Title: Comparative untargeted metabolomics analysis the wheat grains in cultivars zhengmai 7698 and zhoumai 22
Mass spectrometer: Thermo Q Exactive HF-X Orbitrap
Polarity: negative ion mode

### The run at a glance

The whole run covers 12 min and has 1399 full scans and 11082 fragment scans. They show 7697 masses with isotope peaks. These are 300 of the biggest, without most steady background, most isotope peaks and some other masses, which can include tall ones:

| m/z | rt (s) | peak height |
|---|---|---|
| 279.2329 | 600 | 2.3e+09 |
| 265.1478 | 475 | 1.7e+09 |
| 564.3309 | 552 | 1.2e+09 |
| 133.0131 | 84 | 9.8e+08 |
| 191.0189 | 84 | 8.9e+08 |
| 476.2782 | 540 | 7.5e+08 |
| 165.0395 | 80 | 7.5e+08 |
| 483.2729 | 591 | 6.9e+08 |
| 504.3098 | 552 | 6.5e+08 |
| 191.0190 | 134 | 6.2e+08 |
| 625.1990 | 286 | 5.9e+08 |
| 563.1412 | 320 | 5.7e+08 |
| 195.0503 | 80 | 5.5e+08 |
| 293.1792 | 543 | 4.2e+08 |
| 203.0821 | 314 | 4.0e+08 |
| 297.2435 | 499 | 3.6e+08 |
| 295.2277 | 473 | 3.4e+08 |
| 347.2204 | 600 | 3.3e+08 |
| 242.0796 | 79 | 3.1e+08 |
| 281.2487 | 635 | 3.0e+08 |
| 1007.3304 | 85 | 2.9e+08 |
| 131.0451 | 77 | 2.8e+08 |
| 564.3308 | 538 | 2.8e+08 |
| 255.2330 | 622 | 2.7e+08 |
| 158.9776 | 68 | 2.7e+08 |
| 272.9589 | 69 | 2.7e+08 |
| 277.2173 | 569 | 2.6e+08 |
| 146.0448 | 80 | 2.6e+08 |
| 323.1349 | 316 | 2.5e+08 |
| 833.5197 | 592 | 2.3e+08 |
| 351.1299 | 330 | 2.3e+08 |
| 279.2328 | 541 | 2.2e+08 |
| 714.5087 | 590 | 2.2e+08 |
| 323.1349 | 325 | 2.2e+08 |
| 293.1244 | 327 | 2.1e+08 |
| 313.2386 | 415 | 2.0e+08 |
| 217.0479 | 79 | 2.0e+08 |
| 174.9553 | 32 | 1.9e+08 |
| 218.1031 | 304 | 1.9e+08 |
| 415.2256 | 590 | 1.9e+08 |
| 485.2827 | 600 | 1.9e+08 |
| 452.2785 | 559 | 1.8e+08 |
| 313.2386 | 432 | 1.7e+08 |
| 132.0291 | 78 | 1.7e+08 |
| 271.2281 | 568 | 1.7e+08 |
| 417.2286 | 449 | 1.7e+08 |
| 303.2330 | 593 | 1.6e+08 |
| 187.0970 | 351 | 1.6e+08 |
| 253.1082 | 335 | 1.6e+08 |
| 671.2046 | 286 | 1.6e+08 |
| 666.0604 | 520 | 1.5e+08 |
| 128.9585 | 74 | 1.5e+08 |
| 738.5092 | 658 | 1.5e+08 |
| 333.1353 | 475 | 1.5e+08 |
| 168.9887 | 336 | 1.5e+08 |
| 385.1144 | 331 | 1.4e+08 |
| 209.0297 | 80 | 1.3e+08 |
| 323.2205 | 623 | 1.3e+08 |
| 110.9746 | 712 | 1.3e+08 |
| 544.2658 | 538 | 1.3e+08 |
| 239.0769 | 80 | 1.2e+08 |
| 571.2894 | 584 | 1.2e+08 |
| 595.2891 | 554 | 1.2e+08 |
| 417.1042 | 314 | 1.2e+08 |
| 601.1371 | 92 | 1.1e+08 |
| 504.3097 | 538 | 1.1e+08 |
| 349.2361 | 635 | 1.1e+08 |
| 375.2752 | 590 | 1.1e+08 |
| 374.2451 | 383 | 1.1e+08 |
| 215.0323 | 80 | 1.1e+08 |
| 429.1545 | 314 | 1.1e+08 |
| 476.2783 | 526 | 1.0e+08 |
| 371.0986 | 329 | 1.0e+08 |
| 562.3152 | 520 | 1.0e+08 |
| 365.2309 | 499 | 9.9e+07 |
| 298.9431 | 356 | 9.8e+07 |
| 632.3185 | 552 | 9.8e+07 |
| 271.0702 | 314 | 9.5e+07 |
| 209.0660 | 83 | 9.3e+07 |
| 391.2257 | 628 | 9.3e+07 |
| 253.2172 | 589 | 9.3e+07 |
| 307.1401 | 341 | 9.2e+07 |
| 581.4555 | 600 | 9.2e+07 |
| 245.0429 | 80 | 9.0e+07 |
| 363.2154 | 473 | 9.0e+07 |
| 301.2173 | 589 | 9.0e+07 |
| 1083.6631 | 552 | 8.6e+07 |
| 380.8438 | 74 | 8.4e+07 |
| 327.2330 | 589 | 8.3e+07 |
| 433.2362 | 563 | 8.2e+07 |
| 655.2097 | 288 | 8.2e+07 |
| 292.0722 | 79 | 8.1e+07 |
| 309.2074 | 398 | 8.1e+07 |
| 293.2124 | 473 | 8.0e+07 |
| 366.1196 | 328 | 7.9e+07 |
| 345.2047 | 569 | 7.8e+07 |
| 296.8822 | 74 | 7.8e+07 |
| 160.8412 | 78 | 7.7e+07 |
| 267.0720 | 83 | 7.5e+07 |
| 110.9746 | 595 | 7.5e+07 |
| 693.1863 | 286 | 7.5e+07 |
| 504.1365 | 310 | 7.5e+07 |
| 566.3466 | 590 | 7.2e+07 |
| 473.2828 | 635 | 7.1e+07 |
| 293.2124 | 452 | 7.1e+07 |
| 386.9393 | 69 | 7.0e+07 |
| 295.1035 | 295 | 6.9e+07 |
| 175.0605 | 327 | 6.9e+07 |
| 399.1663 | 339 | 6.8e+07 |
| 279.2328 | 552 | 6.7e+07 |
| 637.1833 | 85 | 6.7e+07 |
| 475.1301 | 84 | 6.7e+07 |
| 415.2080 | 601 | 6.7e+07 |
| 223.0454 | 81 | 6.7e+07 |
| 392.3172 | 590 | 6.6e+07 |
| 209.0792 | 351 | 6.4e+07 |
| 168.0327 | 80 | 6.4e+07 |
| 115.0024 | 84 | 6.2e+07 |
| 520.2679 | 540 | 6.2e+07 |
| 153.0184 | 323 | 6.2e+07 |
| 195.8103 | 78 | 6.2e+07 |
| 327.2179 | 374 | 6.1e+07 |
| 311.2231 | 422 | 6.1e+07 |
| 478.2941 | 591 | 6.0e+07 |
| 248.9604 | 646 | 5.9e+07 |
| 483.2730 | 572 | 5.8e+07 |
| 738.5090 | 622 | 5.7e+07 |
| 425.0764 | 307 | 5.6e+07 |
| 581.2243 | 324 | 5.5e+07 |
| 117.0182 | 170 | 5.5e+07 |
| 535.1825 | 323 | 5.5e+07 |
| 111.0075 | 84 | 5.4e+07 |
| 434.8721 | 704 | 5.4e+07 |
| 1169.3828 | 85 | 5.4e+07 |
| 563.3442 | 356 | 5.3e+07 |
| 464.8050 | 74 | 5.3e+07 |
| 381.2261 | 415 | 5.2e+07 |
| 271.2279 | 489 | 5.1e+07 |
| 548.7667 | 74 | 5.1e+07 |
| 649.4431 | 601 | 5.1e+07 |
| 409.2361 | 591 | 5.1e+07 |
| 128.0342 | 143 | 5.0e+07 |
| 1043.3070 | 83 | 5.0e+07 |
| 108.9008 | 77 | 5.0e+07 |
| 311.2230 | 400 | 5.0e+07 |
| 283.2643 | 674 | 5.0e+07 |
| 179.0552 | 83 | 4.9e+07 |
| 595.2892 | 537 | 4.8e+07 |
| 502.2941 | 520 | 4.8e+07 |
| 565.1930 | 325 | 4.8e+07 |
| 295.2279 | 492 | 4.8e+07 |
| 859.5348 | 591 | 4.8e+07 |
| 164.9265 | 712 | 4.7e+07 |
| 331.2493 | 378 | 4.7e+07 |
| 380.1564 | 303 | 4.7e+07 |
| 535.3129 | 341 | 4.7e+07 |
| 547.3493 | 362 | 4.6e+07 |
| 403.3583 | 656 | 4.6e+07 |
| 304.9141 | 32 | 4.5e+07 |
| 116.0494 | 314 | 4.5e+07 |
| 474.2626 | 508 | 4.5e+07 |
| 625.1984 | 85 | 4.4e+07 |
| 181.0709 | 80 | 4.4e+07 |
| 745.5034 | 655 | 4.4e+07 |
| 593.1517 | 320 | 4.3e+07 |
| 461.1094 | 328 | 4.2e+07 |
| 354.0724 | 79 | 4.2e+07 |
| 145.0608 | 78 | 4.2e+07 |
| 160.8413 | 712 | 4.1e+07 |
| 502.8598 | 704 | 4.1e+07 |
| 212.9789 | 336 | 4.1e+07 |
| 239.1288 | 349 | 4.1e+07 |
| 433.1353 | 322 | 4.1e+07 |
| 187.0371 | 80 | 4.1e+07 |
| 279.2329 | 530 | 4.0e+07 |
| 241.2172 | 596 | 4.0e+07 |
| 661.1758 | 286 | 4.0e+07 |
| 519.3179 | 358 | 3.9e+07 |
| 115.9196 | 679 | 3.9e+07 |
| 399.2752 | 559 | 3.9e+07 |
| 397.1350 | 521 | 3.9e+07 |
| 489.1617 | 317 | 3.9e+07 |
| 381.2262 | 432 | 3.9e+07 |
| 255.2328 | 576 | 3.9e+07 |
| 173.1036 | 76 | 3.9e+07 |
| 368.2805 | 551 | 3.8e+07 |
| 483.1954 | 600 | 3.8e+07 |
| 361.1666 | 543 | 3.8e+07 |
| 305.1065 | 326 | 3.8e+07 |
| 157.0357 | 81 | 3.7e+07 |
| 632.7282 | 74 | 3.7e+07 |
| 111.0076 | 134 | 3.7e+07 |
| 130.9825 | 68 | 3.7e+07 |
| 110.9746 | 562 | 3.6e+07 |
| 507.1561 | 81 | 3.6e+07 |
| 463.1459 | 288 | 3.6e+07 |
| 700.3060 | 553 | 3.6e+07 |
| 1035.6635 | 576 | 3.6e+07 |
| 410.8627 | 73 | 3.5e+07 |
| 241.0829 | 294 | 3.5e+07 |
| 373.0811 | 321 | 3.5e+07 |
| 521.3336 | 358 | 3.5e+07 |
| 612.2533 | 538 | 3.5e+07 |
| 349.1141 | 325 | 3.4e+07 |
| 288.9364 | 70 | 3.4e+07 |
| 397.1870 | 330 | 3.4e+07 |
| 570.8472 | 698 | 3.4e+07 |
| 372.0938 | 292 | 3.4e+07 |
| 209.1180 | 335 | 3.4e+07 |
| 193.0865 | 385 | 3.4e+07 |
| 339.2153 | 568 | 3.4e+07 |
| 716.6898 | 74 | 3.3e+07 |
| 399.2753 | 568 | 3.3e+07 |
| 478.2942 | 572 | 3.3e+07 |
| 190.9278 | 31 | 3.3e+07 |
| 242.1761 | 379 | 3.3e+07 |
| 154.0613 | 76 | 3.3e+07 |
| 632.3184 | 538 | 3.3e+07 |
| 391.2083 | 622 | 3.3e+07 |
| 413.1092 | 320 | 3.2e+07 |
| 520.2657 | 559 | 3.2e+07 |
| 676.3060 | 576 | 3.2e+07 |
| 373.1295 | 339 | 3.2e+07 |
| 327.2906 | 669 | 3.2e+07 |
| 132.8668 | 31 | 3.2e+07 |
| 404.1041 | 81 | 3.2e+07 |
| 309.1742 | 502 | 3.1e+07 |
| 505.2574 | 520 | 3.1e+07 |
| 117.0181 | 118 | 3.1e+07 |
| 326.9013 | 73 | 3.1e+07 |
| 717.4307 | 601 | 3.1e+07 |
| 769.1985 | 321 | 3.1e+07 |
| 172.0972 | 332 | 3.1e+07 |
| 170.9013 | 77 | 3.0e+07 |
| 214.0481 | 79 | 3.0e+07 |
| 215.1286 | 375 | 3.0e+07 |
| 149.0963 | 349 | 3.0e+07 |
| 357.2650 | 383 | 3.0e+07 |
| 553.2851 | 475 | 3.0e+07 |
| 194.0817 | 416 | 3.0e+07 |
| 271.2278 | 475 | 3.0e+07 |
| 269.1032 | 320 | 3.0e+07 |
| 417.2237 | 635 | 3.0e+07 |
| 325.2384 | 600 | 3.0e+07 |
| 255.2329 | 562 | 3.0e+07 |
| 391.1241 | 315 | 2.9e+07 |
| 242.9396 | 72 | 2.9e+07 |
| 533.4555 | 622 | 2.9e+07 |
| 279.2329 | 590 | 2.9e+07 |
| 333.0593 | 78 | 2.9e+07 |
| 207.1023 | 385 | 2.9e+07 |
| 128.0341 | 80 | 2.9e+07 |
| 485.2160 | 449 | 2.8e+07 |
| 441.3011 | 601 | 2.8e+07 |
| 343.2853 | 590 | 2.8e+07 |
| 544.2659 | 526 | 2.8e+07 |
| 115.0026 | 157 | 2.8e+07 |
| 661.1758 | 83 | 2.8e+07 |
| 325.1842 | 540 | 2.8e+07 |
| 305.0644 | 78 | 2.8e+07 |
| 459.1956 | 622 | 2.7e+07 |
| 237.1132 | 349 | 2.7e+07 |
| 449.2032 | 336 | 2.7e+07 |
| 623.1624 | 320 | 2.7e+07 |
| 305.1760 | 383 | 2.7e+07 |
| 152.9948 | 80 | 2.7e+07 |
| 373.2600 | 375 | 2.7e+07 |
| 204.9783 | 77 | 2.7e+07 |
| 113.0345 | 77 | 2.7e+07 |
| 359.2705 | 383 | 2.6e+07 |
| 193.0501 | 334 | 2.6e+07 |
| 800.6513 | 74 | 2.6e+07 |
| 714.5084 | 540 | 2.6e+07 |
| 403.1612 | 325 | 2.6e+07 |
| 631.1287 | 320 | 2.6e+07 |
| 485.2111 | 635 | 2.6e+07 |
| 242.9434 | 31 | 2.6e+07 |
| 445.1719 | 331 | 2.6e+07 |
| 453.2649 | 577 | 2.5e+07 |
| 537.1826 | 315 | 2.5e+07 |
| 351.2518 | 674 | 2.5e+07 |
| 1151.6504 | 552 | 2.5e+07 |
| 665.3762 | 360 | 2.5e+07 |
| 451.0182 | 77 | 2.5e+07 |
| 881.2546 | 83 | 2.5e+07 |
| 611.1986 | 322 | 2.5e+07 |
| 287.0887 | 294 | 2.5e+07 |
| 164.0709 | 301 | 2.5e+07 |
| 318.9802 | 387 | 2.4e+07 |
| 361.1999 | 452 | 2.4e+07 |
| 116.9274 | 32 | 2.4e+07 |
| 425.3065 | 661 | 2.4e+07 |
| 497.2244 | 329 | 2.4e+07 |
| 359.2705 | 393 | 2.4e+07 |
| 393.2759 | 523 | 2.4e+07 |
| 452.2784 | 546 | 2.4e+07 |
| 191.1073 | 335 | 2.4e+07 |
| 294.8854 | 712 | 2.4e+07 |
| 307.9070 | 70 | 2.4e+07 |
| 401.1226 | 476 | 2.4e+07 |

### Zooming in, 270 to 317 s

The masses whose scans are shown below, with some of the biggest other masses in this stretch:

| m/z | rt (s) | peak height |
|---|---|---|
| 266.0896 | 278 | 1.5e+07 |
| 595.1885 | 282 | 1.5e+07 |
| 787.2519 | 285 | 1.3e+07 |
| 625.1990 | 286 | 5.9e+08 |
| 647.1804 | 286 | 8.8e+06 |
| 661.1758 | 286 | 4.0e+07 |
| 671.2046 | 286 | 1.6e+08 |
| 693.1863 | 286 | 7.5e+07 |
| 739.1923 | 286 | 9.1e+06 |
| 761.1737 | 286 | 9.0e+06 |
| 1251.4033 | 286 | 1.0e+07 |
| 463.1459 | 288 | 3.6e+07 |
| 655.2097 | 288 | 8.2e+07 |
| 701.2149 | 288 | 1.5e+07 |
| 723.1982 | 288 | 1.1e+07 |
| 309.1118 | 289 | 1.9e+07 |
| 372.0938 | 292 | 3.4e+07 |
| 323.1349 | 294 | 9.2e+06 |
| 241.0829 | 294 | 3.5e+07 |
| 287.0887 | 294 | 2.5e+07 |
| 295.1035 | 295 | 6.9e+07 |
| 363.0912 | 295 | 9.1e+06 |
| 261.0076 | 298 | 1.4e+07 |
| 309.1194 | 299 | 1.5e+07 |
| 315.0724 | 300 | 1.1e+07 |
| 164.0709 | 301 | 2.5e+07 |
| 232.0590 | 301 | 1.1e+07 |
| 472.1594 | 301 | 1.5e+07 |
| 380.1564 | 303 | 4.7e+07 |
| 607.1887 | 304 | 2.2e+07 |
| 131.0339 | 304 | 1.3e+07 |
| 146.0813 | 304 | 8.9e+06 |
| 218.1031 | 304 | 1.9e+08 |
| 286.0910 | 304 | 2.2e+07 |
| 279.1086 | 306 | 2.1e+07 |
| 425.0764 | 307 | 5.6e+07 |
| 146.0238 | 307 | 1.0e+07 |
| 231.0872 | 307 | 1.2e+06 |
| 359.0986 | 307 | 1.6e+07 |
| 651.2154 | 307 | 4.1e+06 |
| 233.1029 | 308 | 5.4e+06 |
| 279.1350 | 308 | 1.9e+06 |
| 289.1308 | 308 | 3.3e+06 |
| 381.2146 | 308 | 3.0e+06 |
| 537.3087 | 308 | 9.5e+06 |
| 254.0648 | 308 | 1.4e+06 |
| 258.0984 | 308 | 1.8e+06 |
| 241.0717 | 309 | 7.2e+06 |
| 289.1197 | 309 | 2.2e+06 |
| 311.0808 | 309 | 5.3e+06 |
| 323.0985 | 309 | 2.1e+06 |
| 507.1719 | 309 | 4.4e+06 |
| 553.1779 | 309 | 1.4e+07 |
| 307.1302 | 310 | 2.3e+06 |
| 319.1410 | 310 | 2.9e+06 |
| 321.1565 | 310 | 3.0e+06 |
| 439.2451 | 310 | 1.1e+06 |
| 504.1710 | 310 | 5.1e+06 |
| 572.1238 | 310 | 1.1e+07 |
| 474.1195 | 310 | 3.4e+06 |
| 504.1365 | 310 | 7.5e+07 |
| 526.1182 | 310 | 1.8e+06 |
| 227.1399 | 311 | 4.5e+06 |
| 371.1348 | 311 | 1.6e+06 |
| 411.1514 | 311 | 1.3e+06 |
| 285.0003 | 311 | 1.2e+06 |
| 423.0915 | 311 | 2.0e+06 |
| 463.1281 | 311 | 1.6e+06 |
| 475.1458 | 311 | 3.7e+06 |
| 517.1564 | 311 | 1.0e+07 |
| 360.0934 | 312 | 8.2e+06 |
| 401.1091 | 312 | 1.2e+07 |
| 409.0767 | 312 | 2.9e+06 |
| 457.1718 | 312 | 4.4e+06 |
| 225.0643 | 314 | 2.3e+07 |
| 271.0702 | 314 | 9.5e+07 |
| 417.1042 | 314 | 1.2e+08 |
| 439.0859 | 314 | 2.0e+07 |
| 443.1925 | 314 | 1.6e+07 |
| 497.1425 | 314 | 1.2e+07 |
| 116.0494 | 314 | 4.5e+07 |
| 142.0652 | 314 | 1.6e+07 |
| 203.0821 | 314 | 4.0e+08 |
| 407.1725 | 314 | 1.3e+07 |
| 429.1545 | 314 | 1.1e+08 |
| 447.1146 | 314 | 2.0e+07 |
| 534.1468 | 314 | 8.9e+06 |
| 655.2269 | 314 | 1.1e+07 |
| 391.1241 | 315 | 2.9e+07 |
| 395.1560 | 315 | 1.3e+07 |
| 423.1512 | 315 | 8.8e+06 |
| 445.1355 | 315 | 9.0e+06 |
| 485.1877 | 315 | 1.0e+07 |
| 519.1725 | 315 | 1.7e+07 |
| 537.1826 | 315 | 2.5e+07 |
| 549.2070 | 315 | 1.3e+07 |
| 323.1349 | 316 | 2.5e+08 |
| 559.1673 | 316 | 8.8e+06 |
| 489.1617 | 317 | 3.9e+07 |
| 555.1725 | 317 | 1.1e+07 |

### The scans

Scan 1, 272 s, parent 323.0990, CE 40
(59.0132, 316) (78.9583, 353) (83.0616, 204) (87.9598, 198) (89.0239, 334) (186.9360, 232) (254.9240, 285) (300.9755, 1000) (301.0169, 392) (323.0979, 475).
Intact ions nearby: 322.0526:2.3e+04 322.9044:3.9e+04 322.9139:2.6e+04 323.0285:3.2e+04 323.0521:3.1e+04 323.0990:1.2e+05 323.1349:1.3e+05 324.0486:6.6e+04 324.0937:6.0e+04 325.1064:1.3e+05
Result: Ion formula C12H19O10-; adduct and structure open. This scan alone may not settle the call. Some main peaks are unassigned, so the spectrum may be mixed. The spectrum may be mixed.

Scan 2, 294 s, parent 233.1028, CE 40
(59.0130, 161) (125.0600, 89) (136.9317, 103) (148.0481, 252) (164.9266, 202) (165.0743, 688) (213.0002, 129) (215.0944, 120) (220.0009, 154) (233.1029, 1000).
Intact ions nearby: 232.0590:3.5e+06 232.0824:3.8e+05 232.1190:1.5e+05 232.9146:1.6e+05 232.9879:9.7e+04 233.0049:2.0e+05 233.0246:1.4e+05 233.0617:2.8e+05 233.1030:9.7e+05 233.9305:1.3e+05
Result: Ion formula C10H17O6-; adduct and structure open. This scan alone may not settle the call.

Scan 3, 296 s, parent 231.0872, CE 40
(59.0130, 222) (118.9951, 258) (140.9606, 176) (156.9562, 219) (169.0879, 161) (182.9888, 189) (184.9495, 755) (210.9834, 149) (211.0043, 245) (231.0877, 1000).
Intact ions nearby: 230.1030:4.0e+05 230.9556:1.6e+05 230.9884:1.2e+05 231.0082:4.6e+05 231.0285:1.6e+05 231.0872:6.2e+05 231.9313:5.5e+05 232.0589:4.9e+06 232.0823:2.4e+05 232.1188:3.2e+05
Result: Not annotated. The spectrum may be mixed.

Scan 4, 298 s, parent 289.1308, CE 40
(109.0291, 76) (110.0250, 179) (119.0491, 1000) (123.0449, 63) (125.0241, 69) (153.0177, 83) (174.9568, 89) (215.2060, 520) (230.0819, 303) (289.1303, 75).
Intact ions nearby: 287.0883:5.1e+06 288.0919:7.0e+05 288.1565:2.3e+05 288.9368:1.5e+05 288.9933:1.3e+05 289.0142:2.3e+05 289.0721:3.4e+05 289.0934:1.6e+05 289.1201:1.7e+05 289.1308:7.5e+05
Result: Not annotated. The spectrum may be mixed.

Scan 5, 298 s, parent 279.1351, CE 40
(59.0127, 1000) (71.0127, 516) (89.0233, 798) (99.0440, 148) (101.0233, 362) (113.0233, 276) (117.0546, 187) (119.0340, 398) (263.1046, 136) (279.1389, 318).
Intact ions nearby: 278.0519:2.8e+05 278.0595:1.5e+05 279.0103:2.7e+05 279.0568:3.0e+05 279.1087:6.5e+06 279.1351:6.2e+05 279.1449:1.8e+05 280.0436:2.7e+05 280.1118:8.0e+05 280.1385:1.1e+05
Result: No confident match or formula. The spectrum may be mixed.

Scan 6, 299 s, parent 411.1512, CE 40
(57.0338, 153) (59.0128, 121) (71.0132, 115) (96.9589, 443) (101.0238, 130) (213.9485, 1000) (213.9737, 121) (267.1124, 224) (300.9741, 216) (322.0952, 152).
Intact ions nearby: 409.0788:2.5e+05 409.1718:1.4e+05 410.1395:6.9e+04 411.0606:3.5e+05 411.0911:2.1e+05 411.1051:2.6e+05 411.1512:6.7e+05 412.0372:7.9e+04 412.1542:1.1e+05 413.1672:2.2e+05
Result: Best ion formula, uncertain: C16H27O12-. This scan alone may not settle the call. Some main peaks are unassigned, so the spectrum may be mixed. The spectrum may be mixed.

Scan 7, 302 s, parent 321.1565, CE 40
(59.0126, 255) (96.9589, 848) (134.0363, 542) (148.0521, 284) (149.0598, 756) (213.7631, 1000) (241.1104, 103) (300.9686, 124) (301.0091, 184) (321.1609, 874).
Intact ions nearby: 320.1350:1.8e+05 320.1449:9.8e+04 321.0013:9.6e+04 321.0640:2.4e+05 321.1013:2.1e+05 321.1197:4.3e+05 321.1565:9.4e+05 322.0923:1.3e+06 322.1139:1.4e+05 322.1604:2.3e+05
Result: Unassigned. The spectrum may be mixed.

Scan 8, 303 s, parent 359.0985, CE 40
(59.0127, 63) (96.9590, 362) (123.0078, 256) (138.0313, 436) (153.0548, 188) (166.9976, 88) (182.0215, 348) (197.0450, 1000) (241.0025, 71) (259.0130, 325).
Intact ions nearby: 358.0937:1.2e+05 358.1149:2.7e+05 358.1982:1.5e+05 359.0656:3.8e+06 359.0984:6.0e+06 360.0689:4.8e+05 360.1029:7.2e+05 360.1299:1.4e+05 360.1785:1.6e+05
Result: Ion formula C15H19O10-; adduct and structure open. Confidence 1.00.
Annotated peaks: 197.0450 C9H9O5-; 182.0215 C8H6O5-•; 153.0548 C8H9O3-; 138.0313 C7H6O3-•; 59.0127 C2H3O2-

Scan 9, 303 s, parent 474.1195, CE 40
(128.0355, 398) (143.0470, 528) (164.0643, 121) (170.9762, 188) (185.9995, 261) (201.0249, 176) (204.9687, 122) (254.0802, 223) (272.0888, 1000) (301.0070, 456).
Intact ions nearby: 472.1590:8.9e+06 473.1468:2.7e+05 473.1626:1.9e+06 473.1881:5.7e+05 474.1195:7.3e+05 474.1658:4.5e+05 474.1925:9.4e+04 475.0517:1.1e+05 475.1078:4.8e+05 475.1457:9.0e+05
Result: Best ion formula, uncertain: C18H24N3O10S-. Confidence 0.64.
Annotated peaks: 272.0888 C12H16O7-•; 143.0470 C8H5N3-•; 128.0355 C5H6NO3-
Structure candidates for C18H25N3O10S [M-H]-, most likely first: NC(CCC(=O)NC(CSc1cc(CCOO)cc(O)c1O)C(=O)NCC(=O)O)C(=O)O (in silico): 0.14; none of these: 0.86

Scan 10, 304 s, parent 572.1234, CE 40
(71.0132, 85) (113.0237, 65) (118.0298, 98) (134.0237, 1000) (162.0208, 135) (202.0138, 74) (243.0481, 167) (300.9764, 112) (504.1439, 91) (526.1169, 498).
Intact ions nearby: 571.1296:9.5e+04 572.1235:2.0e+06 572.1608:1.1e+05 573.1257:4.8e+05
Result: Ion formula C21H27NNaO16-; adduct and structure open. Confidence 0.97. Class: Benzoxazines. Another ion of the same compound would help confirm this.
Annotated peaks: 243.0481 C8H12NaO7-; 134.0237 C7H4NO2-; 118.0298 C7H4NO-; 113.0237 C5H5O3-; 71.0132 C3H3O2-

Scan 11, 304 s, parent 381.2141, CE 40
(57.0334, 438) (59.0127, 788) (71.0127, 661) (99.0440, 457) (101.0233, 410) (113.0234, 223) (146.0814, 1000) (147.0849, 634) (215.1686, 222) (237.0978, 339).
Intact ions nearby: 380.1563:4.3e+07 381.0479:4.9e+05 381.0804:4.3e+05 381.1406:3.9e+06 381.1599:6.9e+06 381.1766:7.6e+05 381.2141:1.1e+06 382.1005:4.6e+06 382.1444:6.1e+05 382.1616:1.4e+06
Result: Formula candidates: C18H29N4O5- 0.47. The spectrum may be mixed.

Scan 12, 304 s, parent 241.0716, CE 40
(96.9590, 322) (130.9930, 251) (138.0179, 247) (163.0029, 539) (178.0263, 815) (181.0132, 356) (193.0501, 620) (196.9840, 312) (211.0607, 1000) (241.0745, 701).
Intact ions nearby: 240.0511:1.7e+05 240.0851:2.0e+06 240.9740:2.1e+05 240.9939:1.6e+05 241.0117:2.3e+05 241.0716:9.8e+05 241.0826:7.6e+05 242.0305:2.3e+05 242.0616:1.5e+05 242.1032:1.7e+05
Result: Mass differences fit CH2O to 211.0607. Formula candidates: C11H13O6- 0.94. Assuming C11H13O6-: peaks explained: 211.0607 C10H11O5-, 193.0501 C10H9O4-, 181.0132 C8H5O5-. The spectrum may be mixed.

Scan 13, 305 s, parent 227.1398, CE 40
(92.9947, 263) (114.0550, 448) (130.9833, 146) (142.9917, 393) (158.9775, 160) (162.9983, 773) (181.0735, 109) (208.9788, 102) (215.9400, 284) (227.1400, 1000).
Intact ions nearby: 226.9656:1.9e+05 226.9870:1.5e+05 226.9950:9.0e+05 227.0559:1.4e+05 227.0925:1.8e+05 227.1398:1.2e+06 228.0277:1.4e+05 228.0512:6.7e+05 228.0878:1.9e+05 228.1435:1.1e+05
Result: Unassigned. The spectrum may be mixed.

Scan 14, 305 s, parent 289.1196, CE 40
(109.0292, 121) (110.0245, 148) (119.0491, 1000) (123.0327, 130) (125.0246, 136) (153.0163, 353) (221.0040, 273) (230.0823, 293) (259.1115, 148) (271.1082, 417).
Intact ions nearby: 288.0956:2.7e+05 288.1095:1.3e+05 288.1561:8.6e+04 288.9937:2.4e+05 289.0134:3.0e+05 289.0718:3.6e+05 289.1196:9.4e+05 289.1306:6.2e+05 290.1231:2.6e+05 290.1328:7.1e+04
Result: Mass differences fit H2O to 271.1082. The spectrum may be mixed.

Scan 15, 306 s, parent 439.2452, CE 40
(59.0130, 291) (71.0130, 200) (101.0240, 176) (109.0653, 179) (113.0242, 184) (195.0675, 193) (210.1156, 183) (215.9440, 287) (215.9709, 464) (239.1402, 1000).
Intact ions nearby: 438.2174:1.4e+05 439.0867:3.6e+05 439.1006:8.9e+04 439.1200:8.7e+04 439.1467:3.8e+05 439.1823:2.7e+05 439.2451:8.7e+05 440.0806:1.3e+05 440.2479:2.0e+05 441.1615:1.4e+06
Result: No confident match or formula. The spectrum may be mixed.

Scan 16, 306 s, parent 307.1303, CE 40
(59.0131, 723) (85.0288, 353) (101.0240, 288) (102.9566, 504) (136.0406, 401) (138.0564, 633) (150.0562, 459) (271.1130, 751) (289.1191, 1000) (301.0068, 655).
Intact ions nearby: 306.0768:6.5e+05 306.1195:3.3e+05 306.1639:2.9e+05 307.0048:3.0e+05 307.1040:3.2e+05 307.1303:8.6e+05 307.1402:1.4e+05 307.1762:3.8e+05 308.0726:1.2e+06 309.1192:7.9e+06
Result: Mass differences fit H2O to 289.1191. The spectrum may be mixed.

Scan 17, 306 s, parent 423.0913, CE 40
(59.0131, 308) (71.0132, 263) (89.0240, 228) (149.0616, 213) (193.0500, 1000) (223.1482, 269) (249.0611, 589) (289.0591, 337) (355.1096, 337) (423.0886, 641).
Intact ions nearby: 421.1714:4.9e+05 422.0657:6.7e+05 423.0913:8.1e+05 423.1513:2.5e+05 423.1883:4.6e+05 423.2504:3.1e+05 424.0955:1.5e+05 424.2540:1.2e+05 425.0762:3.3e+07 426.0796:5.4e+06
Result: Best ion formula, uncertain: C17H20NaO11-. Another ion of the same compound would help confirm this. Confidence 0.79. The spectrum may be mixed.
Annotated peaks: 423.0886 precursor; 249.0611 C9H13O8-; 193.0500 C10H9O4-; 89.0240 C3H5O3-; 71.0132 C3H3O2-; 59.0131 C2H3O2-

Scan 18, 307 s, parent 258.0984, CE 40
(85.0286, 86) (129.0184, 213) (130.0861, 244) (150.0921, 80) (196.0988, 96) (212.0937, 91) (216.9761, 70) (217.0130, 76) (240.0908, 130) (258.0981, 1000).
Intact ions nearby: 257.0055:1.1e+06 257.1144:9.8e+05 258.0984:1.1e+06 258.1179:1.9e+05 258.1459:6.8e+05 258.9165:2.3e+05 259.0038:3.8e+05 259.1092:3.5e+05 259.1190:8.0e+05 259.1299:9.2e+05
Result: Ion formula C11H16NO6-; adduct and structure open. Confidence 1.00. Class: Carboxylic acids and derivatives.
Annotated peaks: 258.0981 precursor; 150.0921 C9H12NO-; 130.0861 C6H12NO2-; 129.0184 C5H5O4-; 85.0286 C4H5O2-

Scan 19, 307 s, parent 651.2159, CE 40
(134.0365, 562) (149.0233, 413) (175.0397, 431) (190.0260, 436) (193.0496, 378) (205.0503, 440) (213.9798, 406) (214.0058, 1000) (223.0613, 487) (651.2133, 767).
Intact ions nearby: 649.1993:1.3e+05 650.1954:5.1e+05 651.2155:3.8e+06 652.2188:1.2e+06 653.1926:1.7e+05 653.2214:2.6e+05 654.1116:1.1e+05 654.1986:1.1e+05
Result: Unassigned.

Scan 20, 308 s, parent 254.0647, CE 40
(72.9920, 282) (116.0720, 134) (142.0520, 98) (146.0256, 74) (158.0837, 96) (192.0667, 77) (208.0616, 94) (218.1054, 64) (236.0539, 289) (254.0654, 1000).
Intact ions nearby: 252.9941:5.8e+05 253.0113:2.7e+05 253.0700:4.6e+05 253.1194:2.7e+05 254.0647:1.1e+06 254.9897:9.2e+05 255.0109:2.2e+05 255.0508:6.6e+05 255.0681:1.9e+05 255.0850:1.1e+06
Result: No annotation.

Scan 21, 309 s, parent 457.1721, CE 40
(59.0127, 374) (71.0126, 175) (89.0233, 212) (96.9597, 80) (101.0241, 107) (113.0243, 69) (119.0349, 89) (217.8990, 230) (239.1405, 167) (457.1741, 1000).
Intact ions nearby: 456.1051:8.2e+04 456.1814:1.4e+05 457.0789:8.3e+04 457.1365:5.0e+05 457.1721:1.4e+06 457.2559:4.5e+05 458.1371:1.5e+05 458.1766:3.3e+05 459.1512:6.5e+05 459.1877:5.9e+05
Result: No confident match or formula.

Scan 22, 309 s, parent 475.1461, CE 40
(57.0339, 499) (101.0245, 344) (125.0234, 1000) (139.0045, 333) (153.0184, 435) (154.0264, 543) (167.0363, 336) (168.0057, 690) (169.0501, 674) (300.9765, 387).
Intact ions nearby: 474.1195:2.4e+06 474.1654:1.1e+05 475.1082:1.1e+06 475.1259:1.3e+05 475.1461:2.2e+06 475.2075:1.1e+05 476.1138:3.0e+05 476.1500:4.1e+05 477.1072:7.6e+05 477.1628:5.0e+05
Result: Ion formula C20H27O13-; adduct and structure open. Confidence 1.00.
Annotated peaks: 169.0501 C8H9O4-; 168.0057 C7H4O5-•; 154.0264 C7H6O4-•; 153.0184 C7H5O4-; 125.0234 C6H5O3-; 101.0245 C4H5O3-; 57.0339 C3H5O-

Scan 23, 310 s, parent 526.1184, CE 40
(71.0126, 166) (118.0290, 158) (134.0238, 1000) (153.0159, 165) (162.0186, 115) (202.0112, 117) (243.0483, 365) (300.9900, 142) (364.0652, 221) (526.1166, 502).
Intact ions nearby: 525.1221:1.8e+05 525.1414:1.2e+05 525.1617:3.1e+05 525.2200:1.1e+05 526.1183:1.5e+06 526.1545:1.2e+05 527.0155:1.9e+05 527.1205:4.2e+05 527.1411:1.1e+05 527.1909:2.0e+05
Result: [M+Na-2H]- of C20H27NO14; probably DIBOA + O-Hex-Hex, O=C1C(OC2OC(CO)C(OC3OC(CO)C(O)C(O)C3O)C(O)C2O)Oc2ccccc2N1O or a near isomer. Confidence 0.87. Class: Benzoxazines. Another ion of the same compound would help confirm this.
Annotated peaks: 526.1166 precursor; 364.0652 C16H14NO9-; 300.9900 C6H7NO13-•; 202.0112 C8H5NNaO4-; 153.0159 C5H6NaO4-; 134.0238 C7H4NO2-; 118.0290 C7H4NO-; 71.0126 C3H3O2-

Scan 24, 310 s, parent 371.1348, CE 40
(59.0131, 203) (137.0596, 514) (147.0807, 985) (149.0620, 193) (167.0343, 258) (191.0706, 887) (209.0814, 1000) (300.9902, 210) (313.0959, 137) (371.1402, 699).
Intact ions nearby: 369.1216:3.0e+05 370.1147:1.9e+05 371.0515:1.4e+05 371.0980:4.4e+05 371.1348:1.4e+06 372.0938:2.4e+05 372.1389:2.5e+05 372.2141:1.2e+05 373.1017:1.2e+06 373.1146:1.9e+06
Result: Mass differences fit C6H10O5 to 209.0814, C6H12O6 to 191.0706.

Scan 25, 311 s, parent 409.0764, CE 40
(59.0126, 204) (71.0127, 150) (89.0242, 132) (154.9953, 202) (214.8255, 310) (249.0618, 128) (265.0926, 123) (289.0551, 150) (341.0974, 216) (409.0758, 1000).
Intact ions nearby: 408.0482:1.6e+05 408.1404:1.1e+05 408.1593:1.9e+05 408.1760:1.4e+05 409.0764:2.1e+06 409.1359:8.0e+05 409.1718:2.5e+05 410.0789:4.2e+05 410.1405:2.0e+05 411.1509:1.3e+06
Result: No confident match or formula.

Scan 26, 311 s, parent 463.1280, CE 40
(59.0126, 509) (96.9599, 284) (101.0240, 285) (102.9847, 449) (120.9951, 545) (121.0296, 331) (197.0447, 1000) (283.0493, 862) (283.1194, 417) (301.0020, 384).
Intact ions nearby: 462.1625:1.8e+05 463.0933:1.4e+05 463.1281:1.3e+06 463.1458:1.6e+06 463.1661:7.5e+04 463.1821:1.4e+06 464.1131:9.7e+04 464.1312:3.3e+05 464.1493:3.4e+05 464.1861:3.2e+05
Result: Not annotated. The spectrum may be mixed.

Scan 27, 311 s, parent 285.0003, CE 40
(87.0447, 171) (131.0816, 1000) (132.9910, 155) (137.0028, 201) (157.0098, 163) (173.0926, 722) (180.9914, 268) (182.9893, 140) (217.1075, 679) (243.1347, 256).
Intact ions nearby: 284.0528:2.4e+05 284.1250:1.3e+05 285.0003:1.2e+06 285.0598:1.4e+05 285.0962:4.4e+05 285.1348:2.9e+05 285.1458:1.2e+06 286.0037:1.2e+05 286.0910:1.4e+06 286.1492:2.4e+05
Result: No annotation. The spectrum may be mixed.

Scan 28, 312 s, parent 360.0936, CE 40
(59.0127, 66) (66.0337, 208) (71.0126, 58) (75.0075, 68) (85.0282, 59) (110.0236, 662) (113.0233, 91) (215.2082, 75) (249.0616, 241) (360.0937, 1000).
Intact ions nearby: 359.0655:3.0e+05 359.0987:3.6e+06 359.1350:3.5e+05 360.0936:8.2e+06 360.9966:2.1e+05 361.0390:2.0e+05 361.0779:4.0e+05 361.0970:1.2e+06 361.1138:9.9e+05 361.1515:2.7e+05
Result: Unknown.

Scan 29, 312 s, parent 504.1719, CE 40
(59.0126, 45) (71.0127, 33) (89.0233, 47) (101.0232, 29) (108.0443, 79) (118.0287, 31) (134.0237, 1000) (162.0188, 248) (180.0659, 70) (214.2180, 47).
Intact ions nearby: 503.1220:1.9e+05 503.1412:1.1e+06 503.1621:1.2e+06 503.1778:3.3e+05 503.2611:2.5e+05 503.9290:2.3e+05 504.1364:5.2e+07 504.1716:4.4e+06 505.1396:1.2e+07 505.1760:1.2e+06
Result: Formula candidates: C21H30NO13- 0.94. If right, neutral C21H31NO13, [M-H]-. Assuming C21H30NO13-: peaks explained: 180.0659 C9H10NO3-, 134.0237 C7H4NO2-, 108.0443 C6H6NO-, 89.0233 C3H5O3-, 59.0126 C2H3O2-. The spectrum may be mixed.

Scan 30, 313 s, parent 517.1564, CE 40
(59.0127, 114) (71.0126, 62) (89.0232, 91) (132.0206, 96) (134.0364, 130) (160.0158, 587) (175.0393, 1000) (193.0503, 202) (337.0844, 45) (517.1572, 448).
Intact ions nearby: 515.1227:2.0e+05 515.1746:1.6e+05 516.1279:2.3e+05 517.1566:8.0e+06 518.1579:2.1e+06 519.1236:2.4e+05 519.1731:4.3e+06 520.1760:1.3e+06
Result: Likely formula C22H30O14 ([M-H]-, ion C22H29O14-). Confidence 0.99. Class: Cinnamic acids and derivatives.
Annotated peaks: 517.1572 precursor; 193.0503 C10H9O4-; 175.0393 C10H7O3-; 134.0364 C8H6O2-•; 89.0232 C3H5O3-; 71.0126 C3H3O2-; 59.0127 C2H3O2-
Structure candidates for C22H30O14 [M-H]-, most likely first: Arillatose B, COc1cc(C=CC(=O)OCC2OC(OC3(CO)OC(CO)C(O)C3O)C(O)C(O)C2O)ccc1O: 0.16; COc1cc(C=CC(=O)OCC2OC(CO)(OC3OC(CO)C(O)C(O)C3O)C(O)C2O)ccc1O: 0.07; none of these: 0.77

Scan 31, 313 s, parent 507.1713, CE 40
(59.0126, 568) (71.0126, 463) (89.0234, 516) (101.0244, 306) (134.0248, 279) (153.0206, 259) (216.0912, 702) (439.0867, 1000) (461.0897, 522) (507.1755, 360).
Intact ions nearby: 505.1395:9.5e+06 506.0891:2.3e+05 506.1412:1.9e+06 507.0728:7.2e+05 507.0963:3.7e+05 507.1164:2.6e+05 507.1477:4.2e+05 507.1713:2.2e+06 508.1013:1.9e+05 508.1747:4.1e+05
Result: Unknown.

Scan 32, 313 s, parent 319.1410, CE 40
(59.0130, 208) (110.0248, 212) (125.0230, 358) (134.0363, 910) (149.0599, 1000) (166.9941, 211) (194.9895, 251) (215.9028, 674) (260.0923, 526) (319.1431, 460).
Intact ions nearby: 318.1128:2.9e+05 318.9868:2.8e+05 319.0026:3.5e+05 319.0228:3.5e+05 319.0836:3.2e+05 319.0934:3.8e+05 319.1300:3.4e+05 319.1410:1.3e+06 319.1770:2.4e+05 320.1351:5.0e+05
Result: Unknown. The spectrum may be mixed.

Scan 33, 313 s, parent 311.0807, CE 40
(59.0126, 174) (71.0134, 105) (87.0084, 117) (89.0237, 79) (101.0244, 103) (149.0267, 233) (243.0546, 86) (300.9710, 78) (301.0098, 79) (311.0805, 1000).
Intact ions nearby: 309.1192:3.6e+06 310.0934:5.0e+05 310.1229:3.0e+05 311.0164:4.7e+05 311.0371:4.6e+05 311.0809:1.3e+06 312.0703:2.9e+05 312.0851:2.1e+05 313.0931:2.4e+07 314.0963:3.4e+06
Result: Likely formula C11H20O8S ([M-H]-, ion C11H19O8S-). This scan alone may not settle the call. Confidence 0.81.
Annotated peaks: 311.0805 precursor; 149.0267 C5H9O3S-; 101.0244 C4H5O3-; 89.0237 C3H5O3-; 87.0084 C3H3O3-; 71.0134 C3H3O2-; 59.0126 C2H3O2-

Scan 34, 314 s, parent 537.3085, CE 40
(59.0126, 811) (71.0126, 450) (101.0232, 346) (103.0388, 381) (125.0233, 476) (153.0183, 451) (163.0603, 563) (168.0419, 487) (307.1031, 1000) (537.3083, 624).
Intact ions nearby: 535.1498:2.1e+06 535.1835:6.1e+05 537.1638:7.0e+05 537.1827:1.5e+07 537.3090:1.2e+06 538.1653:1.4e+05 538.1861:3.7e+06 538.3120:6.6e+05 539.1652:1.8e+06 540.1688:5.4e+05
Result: Formula candidates: C30H41N4O5- 0.24. The spectrum may be mixed.

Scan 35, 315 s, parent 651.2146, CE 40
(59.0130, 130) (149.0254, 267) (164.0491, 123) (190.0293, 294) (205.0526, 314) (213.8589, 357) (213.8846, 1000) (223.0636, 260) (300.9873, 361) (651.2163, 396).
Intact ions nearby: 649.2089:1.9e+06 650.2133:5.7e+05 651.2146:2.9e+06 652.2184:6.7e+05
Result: No annotation.

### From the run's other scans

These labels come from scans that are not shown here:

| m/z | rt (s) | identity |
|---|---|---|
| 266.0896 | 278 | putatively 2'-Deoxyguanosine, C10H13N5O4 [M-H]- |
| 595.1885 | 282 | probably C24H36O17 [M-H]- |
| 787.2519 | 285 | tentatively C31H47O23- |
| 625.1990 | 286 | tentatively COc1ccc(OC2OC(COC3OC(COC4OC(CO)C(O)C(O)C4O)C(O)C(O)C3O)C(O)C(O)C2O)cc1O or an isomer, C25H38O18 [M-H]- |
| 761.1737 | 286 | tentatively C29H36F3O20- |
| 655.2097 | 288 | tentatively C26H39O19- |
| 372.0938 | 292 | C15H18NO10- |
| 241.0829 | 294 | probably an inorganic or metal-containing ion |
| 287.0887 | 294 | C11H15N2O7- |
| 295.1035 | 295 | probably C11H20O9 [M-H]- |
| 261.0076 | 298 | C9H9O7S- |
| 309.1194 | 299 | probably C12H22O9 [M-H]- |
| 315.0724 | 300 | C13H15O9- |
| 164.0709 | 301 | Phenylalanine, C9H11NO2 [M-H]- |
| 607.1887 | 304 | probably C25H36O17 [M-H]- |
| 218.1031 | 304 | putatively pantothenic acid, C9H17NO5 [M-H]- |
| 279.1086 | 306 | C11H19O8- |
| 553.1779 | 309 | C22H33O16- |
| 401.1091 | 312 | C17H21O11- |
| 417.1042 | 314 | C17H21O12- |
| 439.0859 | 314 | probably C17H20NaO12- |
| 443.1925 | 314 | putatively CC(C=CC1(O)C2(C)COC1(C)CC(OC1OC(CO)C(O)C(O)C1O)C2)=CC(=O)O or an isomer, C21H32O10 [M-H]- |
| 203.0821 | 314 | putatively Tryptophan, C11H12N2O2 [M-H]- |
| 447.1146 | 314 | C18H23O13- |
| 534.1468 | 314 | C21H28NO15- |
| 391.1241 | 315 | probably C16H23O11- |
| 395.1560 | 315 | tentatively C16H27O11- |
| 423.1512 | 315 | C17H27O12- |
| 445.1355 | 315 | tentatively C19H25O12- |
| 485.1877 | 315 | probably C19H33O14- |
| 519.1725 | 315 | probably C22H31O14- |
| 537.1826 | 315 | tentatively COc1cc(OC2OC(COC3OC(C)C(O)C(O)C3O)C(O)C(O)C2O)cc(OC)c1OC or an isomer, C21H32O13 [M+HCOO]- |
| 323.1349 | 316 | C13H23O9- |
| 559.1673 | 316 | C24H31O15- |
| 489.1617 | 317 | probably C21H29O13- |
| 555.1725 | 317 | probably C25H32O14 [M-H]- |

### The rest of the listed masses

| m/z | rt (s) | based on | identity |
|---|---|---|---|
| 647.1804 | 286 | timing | probably [M+Na-2H]- of the molecule that gives 625.1990 (C25H38O18) |
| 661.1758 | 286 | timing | probably [M+Cl]- of the molecule that gives 625.1990 (C25H38O18) |
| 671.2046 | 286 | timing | probably [M+HCOO]- of the molecule that gives 625.1990 (C25H38O18) |
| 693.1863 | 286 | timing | probably [M-H+HCOONa]- of the molecule that gives 625.1990 (C25H38O18) |
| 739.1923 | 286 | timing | probably [M+CF3COO]- of the molecule that gives 625.1990 (C25H38O18) |
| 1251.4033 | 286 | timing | probably [2M-H]- of the molecule that gives 625.1990 (C25H38O18) |
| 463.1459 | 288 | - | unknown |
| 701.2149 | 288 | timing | probably [M+HCOO]- of the molecule that gives 655.2097 (tentatively C26H40O19) |
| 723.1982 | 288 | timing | probably [M-H+HCOONa]- of the molecule that gives 655.2097 (tentatively C26H40O19) |
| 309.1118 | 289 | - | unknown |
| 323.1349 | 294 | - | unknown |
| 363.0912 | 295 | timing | probably [M-H+HCOONa]- of the molecule that gives 295.1035 (C11H20O9) |
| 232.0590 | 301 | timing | probably [M-H+HCOONa]- of the molecule that gives 164.0709 (Phenylalanine) |
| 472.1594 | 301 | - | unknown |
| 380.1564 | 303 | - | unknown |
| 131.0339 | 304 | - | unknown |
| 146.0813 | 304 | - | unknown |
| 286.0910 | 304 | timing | probably [M-H+HCOONa]- of the molecule that gives 218.1031 (putatively pantothenic acid) |
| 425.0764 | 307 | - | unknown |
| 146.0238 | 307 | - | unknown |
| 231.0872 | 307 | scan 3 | unknown |
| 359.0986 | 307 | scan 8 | C15H19O10- |
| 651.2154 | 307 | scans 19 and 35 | unknown |
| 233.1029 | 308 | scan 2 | probably C10H17O6- |
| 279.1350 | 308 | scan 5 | unknown |
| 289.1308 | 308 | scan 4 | unknown |
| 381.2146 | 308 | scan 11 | unknown |
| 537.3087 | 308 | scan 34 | unknown |
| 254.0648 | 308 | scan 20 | unknown |
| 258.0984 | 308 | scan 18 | C11H16NO6- |
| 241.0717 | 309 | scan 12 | unknown |
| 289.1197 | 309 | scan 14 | unknown |
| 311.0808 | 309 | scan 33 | probably C11H20O8S [M-H]- |
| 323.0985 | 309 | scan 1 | probably C12H19O10- (the spectrum may be mixed) |
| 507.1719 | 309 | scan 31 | unknown |
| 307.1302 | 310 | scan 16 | unknown |
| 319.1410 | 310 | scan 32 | unknown |
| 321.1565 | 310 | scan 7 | unknown |
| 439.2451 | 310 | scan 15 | unknown |
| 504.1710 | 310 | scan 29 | unknown |
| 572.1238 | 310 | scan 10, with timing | probably [M-H+HCOONa]- of the molecule that gives 526.1182 (likely DIBOA + O-Hex-Hex or an isomer) |
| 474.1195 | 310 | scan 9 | tentatively C18H24N3O10S- |
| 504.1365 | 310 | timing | probably [M-H]- of the molecule that gives 526.1182 (likely DIBOA + O-Hex-Hex or an isomer) |
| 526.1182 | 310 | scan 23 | likely DIBOA + O-Hex-Hex or an isomer, C20H27NO14 [M+Na-2H]- |
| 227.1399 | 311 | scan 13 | unknown |
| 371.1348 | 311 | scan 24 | unknown |
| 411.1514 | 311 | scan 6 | tentatively C16H27O12- (the spectrum may be mixed) |
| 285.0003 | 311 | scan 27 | unknown |
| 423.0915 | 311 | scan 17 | tentatively C17H20NaO11- (the spectrum may be mixed) |
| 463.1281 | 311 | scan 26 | unknown |
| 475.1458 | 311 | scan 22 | C20H27O13- |
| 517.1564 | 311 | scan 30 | probably C22H30O14 [M-H]- |
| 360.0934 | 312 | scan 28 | unknown |
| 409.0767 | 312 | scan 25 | unknown |
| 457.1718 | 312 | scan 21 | unknown |
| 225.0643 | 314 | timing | probably [M+Na-2H]- of the molecule that gives 203.0821 (putatively Tryptophan) |
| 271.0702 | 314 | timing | probably [M-H+HCOONa]- of the molecule that gives 203.0821 (putatively Tryptophan) |
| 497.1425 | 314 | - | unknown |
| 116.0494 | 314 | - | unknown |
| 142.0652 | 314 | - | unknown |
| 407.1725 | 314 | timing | probably [2M-H]- of the molecule that gives 203.0821 (putatively Tryptophan) |
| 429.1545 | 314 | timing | probably [2M+Na-2H]- of the molecule that gives 203.0821 (putatively Tryptophan) |
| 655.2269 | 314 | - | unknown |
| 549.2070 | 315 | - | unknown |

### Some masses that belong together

- At 286 s, 7 masses probably come from one molecule, tentatively COc1ccc(OC2OC(COC3OC(COC4OC(CO)C(O)C(O)C4O)C(O)C(O)C3O)C(O)C(O)C2O)cc1O or an isomer (C25H38O18): 625.1990 [M-H]-, 671.2046 [M+HCOO]-, 661.1758 [M+Cl]-, 647.1804 [M+Na-2H]-, 693.1863 [M-H+HCOONa]-, 739.1923 [M+CF3COO]- and 1251.4033 [2M-H]-.
- At 288 s, 3 masses probably come from one molecule, C26H40O19: 655.2097 [M-H]-, 701.2149 [M+HCOO]- and 723.1982 [M-H+HCOONa]-.
- At 295 s, 2 masses probably come from one molecule, C11H20O9: 295.1035 [M-H]- and 363.0912 [M-H+HCOONa]-.
- At 301 s, 2 masses probably come from one molecule, Phenylalanine (C9H11NO2): 164.0709 [M-H]- and 232.0590 [M-H+HCOONa]-.
- At 304 s, 2 masses probably come from one molecule, putatively pantothenic acid (C9H17NO5): 218.1031 [M-H]- and 286.0910 [M-H+HCOONa]-.
- At 310 s, 3 masses probably come from one molecule, likely DIBOA + O-Hex-Hex or an isomer (C20H27NO14): 526.1182 [M+Na-2H]-, 504.1365 [M-H]- and 572.1238 [M-H+HCOONa]-.
- At 314 s, 5 masses probably come from one molecule, putatively Tryptophan (C11H12N2O2): 203.0821 [M-H]-, 225.0643 [M+Na-2H]-, 271.0702 [M-H+HCOONa]-, 407.1725 [2M-H]- and 429.1545 [2M+Na-2H]-.